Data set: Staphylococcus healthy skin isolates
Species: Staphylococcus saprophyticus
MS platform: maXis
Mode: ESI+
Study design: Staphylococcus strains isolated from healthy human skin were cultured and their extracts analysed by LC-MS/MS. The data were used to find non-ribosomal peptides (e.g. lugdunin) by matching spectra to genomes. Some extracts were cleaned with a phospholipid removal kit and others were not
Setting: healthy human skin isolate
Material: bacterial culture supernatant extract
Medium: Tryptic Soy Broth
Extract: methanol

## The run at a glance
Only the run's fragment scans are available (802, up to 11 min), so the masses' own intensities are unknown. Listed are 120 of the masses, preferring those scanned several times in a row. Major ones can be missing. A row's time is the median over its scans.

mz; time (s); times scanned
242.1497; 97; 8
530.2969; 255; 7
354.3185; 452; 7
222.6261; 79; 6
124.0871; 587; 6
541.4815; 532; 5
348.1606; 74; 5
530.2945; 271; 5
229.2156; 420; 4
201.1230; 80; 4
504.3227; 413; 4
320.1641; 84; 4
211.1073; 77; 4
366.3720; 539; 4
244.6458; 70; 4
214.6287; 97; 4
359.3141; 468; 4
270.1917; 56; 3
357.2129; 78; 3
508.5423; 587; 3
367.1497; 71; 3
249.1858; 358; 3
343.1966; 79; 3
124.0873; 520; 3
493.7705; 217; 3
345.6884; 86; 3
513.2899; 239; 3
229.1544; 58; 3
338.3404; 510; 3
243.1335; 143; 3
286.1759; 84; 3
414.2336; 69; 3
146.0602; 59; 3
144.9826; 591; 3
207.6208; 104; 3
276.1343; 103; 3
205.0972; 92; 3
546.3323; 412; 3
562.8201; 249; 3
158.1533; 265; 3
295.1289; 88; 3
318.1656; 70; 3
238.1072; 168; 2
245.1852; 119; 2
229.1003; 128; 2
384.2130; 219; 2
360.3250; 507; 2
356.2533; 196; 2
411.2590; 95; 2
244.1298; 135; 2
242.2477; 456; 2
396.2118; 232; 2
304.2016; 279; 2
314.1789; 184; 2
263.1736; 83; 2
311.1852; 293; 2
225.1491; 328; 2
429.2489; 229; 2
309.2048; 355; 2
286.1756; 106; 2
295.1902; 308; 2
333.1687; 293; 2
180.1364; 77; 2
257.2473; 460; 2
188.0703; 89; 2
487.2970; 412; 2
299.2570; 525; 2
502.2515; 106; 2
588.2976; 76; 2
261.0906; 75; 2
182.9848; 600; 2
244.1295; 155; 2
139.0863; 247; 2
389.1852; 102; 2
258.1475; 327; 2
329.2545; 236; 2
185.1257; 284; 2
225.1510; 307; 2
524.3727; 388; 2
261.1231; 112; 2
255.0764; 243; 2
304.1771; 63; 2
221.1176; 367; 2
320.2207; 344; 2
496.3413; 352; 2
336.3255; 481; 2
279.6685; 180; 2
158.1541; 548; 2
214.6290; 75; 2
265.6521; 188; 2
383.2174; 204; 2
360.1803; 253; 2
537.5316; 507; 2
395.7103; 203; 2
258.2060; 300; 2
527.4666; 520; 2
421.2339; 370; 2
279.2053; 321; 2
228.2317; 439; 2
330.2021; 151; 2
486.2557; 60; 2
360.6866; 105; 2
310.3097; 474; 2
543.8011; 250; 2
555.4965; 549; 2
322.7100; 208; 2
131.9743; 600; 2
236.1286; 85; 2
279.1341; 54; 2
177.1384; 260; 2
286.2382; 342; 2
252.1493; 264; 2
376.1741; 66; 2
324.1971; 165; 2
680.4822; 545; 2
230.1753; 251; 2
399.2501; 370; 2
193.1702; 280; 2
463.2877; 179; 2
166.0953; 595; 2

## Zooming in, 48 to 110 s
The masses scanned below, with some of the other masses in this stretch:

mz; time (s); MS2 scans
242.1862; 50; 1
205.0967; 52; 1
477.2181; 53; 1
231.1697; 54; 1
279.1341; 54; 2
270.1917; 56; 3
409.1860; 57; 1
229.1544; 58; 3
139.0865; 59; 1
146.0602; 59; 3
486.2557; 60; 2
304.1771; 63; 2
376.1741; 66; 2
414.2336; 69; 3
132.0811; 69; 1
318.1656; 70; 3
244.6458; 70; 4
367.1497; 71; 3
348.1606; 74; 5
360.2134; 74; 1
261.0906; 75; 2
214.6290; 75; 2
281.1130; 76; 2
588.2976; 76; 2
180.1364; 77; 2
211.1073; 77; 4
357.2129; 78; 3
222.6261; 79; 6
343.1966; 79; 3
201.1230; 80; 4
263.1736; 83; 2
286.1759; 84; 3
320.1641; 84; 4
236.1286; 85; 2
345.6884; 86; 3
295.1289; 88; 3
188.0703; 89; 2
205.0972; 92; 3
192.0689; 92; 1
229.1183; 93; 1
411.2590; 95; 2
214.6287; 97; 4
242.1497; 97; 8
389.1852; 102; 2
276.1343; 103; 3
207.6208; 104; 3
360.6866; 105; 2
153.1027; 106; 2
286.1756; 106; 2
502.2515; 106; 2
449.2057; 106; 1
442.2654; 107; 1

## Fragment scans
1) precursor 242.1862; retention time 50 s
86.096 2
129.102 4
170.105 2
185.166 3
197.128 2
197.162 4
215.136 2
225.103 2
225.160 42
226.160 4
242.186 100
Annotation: Composition C12H24N3O2+; not identified further.
Peak formulas, by exact mass: 86.096 = C5H12N+; 129.102 = C6H13N2O+; 185.166 = C10H21N2O+; 197.128 = C10H17N2O2+; 197.162 = C11H21N2O+; 225.160 = C12H21N2O2+; 242.186 = C12H24N3O2+ precursor

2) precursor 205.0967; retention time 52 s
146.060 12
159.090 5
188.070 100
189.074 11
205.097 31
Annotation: [M+H]+ of C11H12N2O2, probably Tryptophan, NC(Cc1c[nH]c2ccccc12)C(=O)O. Class: Indoles and derivatives.
Peak formulas, by exact mass: 146.060 = C9H8NO+; 159.090 = C10H11N2+ tryptophan immonium; 188.070 = C11H10NO2+; 205.097 = C11H13N2O2+ precursor
Possible structures for C11H12N2O2 [M+H]+ (probability): Tryptophan, NC(Cc1c[nH]c2ccccc12)C(=O)O 0.83; something else 0.17

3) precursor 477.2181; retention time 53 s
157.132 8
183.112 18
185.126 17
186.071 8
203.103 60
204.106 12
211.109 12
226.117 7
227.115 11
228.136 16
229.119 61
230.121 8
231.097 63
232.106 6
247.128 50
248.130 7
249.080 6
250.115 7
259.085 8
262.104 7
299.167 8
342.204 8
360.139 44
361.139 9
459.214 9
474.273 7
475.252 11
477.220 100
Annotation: Ion C19H33N4O10+, likely [M+H]+ of C19H32N4O10; structure open. Class: Polypeptides.
Peak formulas, by exact mass: 157.132 = C8H17N2O+; 183.112 = C9H15N2O2+; 186.071 = C3H12N3O6+; 203.103 = C8H15N2O4+; 211.109 = C10H15N2O3+; 226.117 = C10H16N3O3+; 229.119 = C10H17N2O4+; 231.097 = C9H15N2O5+; 232.106 = C12H14N3O2+; 247.128 = C10H19N2O5+; 249.080 = C7H13N4O6+; 262.104 = C9H16N3O6+; 299.167 = C12H27O8+; 342.204 = C16H28N3O5+; 360.139 = C14H22N3O8+; 477.220 = C19H33N4O10+ precursor
Possible structures for C19H32N4O10 [M+H]+ (probability): CC(C)C(NC(=O)C(CCC(=O)O)NC(=O)C(CCC(=O)O)NC(=O)C(N)C(C)O)C(=O)O (in silico) 0.13; something else 0.87

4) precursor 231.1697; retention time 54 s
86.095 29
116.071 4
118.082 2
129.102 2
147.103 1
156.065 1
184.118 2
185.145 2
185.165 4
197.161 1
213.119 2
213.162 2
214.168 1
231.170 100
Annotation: Ion C11H23N2O3+, likely [M+H]+ of C11H22N2O3; structure open. Class: Carboxylic acids and derivatives.
Peak formulas, by exact mass: 86.095 = C5H12N+; 116.071 = C5H10NO2+; 129.102 = C6H13N2O+; 147.103 = C7H15O3+; 185.165 = C10H21N2O+; 213.162 = C11H21N2O2+; 231.170 = C11H23N2O3+ precursor

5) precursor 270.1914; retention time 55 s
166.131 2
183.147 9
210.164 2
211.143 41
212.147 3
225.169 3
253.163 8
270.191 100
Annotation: Ion C12H24N5O2+, likely [M+H]+ of C12H23N5O2; structure open. Class: Carboxylic acids and derivatives.
Peak formulas, by exact mass: 211.143 = C11H19N2O2+; 225.169 = C11H21N4O+; 253.163 = C12H21N4O2+; 270.191 = C12H24N5O2+ precursor
Possible structures for C12H23N5O2 [M+H]+ (probability): cyclo(L-Leu-Arg), CC(C)CC1NC(=O)C(CCCNC(=N)N)NC1=O 0.39; CCC(C)C1NC(=O)C(CCCNC(=N)N)NC1=O (in silico) 0.04; something else 0.57

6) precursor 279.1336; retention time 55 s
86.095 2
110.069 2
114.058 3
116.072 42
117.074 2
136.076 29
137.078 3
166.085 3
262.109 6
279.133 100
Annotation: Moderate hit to tyrosyl-proline, NC(Cc1ccc(O)cc1)C(=O)N1CCCC1C(=O)O; C14H18N2O4 as [M+H]+. The formula is firmer than the structure.
Peak formulas, by exact mass: 86.095 = C5H12N+; 116.072 = C5H10NO2+; 136.076 = C8H10NO+; 262.109 = C14H16NO4+; 279.133 = C14H19N2O4+ precursor

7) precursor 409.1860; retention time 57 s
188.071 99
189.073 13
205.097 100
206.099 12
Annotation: Appears at about the same time as scan 2, and together they fit one molecule, C11H12N2O2, as [M+H]+ there and [2M+H]+ here. The ion is then C22H25N4O4+.
Peak formulas, by exact mass: 188.071 = C11H10NO2+; 205.097 = C11H13N2O2+

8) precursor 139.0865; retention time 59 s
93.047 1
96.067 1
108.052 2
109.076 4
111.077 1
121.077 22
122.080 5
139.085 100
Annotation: Ion C7H11N2O+, likely [M+H]+ of C7H10N2O; structure open.
Peak formulas, by exact mass: 109.076 = C6H9N2+; 121.077 = C7H9N2+; 139.085 = C7H11N2O+ precursor
Possible structures for C7H10N2O [M+H]+ (probability): 2-(3-methylpyrazin-2-yl)ethanol, Cc1nccnc1CCO 0.26; 2-(6-methylpyrazin-2-yl)ethanol, Cc1cncc(CCO)n1 0.21; 2-(5-methylpyrazin-2-yl)ethanol, Cc1cnc(CCO)cn1 0.05; 3-(2-methyl-1H-imidazol-5-yl)prop-2-en-1-ol, Cc1ncc(C=CCO)[nH]1 0.03; something else 0.45

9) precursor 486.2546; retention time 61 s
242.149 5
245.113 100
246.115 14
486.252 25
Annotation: Ion C21H36N5O8+, likely [M+H]+ of C21H35N5O8; structure open.
Peak formulas, by exact mass: 242.149 = C11H20N3O3+; 245.113 = C10H17N2O5+; 486.252 = C21H36N5O8+ precursor
Possible structures for C21H35N5O8 [M+H]+ (probability): CC(C)CC(N)C(=O)NC(CCC(N)=O)C(=O)N1CCCC1C(=O)NC(CCC(=O)O)C(=O)O (in silico) 0.10; CCC(C)C(N)C(=O)NC(CCC(N)=O)C(=O)N1CCCC1C(=O)NC(CCC(=O)O)C(=O)O (in silico) 0.07; something else 0.83

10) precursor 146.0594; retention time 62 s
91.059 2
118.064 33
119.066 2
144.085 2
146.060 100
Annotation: Composition C9H8NO+; not identified further.
Peak formulas, by exact mass: 118.064 = C8H8N+; 146.060 = C9H8NO+ precursor

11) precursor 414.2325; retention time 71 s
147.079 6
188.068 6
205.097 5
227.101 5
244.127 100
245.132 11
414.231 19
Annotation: Ion C18H32N5O6+, likely [M+H]+ of C18H31N5O6; structure open. Class: Polypeptides.
Peak formulas, by exact mass: 205.097 = C11H13N2O2+; 227.101 = C10H15N2O4+; 414.231 = C18H32N5O6+ precursor
Possible structures for C18H31N5O6 [M+H]+ (probability): CC(N)C(=O)NC(C(=O)N1CCCC1C(=O)NC(CCC(N)=O)C(=O)O)C(C)C (in silico) 0.06; CCC(C)C(NC(=O)CN)C(=O)N1CCCC1C(=O)NC(CCC(N)=O)C(=O)O (in silico) 0.06; CC(C)CC(NC(=O)CN)C(=O)N1CCCC1C(=O)NC(CCC(N)=O)C(=O)O (in silico) 0.04; something else 0.84

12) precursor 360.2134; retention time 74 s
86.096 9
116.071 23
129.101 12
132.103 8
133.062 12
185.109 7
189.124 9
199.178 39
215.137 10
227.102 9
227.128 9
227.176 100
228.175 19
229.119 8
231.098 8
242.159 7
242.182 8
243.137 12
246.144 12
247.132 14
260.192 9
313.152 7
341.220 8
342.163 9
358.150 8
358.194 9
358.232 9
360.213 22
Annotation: Ion C16H30N3O6+, likely [M+H]+ of C16H29N3O6; structure open.
Peak formulas, by exact mass: 86.096 = C5H12N+; 116.071 = C5H10NO2+; 129.101 = C6H13N2O+; 132.103 = C6H14NO2+; 189.124 = C8H17N2O3+; 199.178 = C11H23N2O+; 215.137 = C10H19N2O3+; 227.102 = C10H15N2O4+; 227.128 = C12H19O4+; 227.176 = C12H23N2O2+; 229.119 = C10H17N2O4+; 231.098 = C9H15N2O5+; 246.144 = C10H20N3O4+; 247.132 = C15H19O3+; 360.213 = C16H30N3O6+ precursor
Possible structures for C16H29N3O6 [M+H]+ (probability): Leu-Leu-Asp, CC(C)CC(N)C(=O)NC(CC(C)C)C(=O)NC(CC(=O)O)C(=O)O 0.11; Ile-Ile-Asp, CCC(C)C(N)C(=O)NC(C(=O)NC(CC(=O)O)C(=O)O)C(C)CC 0.10; Leu-Ile-Asp, CCC(C)C(NC(=O)C(N)CC(C)C)C(=O)NC(CC(=O)O)C(=O)O 0.10; Ile-Leu-Asp, CCC(C)C(N)C(=O)NC(CC(C)C)C(=O)NC(CC(=O)O)C(=O)O 0.10; something else 0.59

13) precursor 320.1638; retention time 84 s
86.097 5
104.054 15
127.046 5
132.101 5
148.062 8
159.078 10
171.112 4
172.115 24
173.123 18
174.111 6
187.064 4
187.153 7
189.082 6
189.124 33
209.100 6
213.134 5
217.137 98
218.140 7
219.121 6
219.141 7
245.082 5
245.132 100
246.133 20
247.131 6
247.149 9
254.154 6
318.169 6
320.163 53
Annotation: Ion C13H26N3O4S+, likely [M+H]+ of C13H25N3O4S; structure open. Class: Carboxylic acids and derivatives.
Peak formulas, by exact mass: 86.097 = C5H12N+; 104.054 = C4H10NS+; 132.101 = C6H14NO2+; 171.112 = C8H15N2O2+; 172.115 = C9H18NS+; 174.111 = C8H16NO3+; 187.153 = C11H23S+; 189.124 = C8H17N2O3+; 209.100 = C12H17OS+; 217.137 = C10H21N2OS+; 245.082 = C11H17O4S+; 245.132 = C11H21N2O2S+; 247.149 = C11H23N2O2S+; 254.154 = C9H24N3O3S+; 320.163 = C13H26N3O4S+ precursor
Possible structures for C13H25N3O4S [M+H]+ (probability): Met-Leu-Gly, CSCCC(N)C(=O)NC(CC(C)C)C(=O)NCC(=O)O 0.12; Met-Ile-Gly, CCC(C)C(NC(=O)C(N)CCSC)C(=O)NCC(=O)O 0.11; something else 0.77

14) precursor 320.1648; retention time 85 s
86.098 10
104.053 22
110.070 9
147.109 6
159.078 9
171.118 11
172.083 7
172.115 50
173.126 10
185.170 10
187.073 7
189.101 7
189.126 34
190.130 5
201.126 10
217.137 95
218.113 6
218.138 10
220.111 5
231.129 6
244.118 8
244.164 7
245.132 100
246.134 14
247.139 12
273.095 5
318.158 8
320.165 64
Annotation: Ion C13H26N3O4S+, likely [M+H]+ of C13H25N3O4S; structure open. Class: Carboxylic acids and derivatives.
Peak formulas, by exact mass: 86.098 = C5H12N+; 104.053 = C4H10NS+; 110.070 = C5H8N3+; 172.115 = C9H18NS+; 187.073 = C7H11N2O4+; 189.101 = C11H13N2O+; 217.137 = C10H21N2OS+; 218.113 = C8H16N3O4+; 220.111 = C8H18N3O2S+; 244.164 = C11H22N3O3+; 245.132 = C11H21N2O2S+
Possible structures for C13H25N3O4S [M+H]+ (probability): Met-Leu-Gly, CSCCC(N)C(=O)NC(CC(C)C)C(=O)NCC(=O)O 0.12; Met-Ile-Gly, CCC(C)C(NC(=O)C(N)CCSC)C(=O)NCC(=O)O 0.11; something else 0.77

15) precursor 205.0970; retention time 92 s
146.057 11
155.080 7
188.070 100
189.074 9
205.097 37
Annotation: Tryptophan, C11H12N2O2, [M+H]+, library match (level 2). SMILES NC(Cc1c[nH]c2ccccc12)C(=O)O The isomer O=C(O)CNCc1c[nH]c2ccccc12 fits about as well. Class: Organoheterocyclic compounds / Indoles and derivatives.
Peak formulas, by exact mass: 188.070 = C11H10NO2+; 205.097 = C11H13N2O2+ precursor

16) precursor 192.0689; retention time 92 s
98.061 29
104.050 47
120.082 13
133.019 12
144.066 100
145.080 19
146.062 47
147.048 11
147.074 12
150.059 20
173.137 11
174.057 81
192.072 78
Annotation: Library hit: N-acetyl-dl-methionine; C7H13NO3S; [M+H]+; CSCCC(N=C(C)O)C(=O)O.
Peak formulas, by exact mass: 98.061 = C5H8NO+; 104.050 = C7H6N+; 144.066 = C6H10NO3+; 146.062 = C6H12NOS+; 150.059 = C5H12NO2S+; 174.057 = C7H12NO2S+

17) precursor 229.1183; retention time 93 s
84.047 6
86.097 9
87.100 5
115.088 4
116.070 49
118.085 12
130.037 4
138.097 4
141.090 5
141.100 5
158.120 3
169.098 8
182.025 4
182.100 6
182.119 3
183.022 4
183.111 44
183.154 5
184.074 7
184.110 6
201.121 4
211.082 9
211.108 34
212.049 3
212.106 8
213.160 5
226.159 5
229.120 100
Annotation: Ion C10H17N2O4+, likely [M+H]+ of C10H16N2O4; structure open. Class: Carboxylic acids and derivatives.
Peak formulas, by exact mass: 86.097 = C5H12N+; 115.088 = C5H11N2O+; 116.070 = C5H10NO2+; 118.085 = C5H12NO2+; 141.090 = C8H13O2+; 169.098 = C8H13N2O2+; 183.111 = C9H15N2O2+; 201.121 = C9H17N2O3+; 211.108 = C10H15N2O3+; 229.120 = C10H17N2O4+ precursor

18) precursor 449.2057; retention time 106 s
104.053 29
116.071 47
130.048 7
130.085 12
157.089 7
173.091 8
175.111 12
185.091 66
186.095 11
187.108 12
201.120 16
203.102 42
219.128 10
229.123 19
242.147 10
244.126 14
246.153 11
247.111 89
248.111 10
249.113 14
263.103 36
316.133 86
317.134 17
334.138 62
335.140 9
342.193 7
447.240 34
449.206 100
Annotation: [M+H]+ of C18H32N4O7S; a weak lead is CSCCC(NC(=O)C(NC(=O)C(N)C(C)O)C(C)O)C(=O)N1CCCC1C(=O)O or something close to it.
Peak formulas, by exact mass: 104.053 = C4H10NS+; 116.071 = C5H10NO2+; 173.091 = C7H13N2O3+; 175.111 = C12H15O+; 185.091 = C8H13N2O3+; 187.108 = C8H15N2O3+; 203.102 = C8H15N2O4+; 219.128 = C8H19N4OS+; 242.147 = C11H20N3O3+; 244.126 = C10H18N3O4+; 246.153 = C12H24NO2S+; 247.111 = C10H19N2O3S+; 248.111 = C10H18NO6+; 263.103 = C10H19N2O4S+; 316.133 = C13H22N3O4S+; 334.138 = C16H20N3O5+; 449.206 = C18H33N4O7S+ precursor
Possible structures for C18H32N4O7S [M+H]+ (probability): CSCCC(NC(=O)C(NC(=O)C(N)C(C)O)C(C)O)C(=O)N1CCCC1C(=O)O 0.38; something else 0.62

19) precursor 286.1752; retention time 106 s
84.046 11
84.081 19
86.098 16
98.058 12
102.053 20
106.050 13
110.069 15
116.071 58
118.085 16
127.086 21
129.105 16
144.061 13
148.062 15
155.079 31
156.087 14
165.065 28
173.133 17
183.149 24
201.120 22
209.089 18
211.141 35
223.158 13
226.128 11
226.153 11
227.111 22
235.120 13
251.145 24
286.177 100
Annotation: Composition C13H24N3O4+; not identified further. A better scan would help confirm this.

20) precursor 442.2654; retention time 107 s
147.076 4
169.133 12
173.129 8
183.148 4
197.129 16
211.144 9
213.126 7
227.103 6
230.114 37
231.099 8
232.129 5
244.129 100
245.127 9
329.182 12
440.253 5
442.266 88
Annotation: Ion formula probably C20H36N5O6+.
Peak formulas, by exact mass: 147.076 = C5H11N2O3+; 169.133 = C9H17N2O+; 173.129 = C8H17N2O2+; 183.148 = C10H19N2O+; 197.129 = C10H17N2O2+; 211.144 = C11H19N2O2+; 227.103 = C10H15N2O4+; 230.114 = C9H16N3O4+; 232.129 = C9H18N3O4+; 244.129 = C10H18N3O4+; 442.266 = C20H36N5O6+ precursor

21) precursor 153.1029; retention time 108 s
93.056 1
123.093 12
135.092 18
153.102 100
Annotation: Ion C8H13N2O+, likely [M+H]+ of C8H12N2O; structure open.
Peak formulas, by exact mass: 123.093 = C7H11N2+; 135.092 = C8H11N2+; 153.102 = C8H13N2O+ precursor

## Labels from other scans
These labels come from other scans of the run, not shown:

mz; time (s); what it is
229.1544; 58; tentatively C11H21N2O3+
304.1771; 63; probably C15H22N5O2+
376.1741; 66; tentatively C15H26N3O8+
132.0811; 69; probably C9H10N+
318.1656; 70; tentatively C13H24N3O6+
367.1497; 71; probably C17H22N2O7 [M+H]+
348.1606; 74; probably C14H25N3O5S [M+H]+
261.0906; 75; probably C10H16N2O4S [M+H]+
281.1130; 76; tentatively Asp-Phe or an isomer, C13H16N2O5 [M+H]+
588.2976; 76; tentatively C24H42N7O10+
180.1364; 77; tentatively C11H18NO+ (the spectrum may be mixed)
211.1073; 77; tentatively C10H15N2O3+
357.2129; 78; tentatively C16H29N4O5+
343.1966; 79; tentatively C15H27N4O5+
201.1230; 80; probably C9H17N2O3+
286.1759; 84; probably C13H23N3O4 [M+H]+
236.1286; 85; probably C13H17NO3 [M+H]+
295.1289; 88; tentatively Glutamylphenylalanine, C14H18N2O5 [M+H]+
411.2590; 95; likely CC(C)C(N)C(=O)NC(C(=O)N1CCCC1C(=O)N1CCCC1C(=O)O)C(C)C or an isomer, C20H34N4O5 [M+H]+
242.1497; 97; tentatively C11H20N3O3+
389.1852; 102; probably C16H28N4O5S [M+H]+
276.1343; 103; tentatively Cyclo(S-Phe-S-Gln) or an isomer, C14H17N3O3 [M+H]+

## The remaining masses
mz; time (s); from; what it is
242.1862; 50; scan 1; C12H24N3O2+
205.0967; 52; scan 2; likely Tryptophan, C11H12N2O2 [M+H]+
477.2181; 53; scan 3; probably C19H32N4O10 [M+H]+
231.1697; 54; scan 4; probably C11H22N2O3 [M+H]+
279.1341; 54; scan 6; tentatively tyrosyl-proline or an isomer, C14H18N2O4 [M+H]+
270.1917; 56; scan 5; probably C12H23N5O2 [M+H]+
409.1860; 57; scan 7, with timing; probably [2M+H]+ of the molecule that gives 205.0967 (likely Tryptophan)
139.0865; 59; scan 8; probably C7H10N2O [M+H]+
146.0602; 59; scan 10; C9H8NO+
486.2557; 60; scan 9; probably C21H35N5O8 [M+H]+
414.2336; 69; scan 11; probably C18H31N5O6 [M+H]+
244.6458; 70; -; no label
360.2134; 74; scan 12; probably C16H29N3O6 [M+H]+
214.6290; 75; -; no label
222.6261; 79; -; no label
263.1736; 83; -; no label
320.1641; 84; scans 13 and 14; probably C13H25N3O4S [M+H]+
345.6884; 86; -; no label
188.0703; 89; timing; probably [M+H-NH3]+ of the molecule that gives 205.0972 (putatively Tryptophan or an isomer)
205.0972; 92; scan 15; putatively Tryptophan or an isomer, C11H12N2O2 [M+H]+
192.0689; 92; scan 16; putatively N-acetyl-dl-methionine, C7H13NO3S [M+H]+
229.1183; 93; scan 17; probably C10H16N2O4 [M+H]+
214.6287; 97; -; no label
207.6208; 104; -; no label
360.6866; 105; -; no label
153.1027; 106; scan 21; probably C8H12N2O [M+H]+
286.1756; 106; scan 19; probably C13H24N3O4+
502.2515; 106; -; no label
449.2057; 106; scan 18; tentatively CSCCC(NC(=O)C(NC(=O)C(N)C(C)O)C(C)O)C(=O)N1CCCC1C(=O)O or an isomer, C18H32N4O7S [M+H]+
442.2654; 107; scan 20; tentatively C20H36N5O6+

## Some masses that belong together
- At 52 s, 2 masses probably come from one molecule, likely Tryptophan (C11H12N2O2): 205.0967 [M+H]+ and 409.1860 [2M+H]+.
- At 92 s, 2 masses probably come from one molecule, putatively Tryptophan or an isomer (C11H12N2O2): 205.0972 [M+H]+ and 188.0703 [M+H-NH3]+.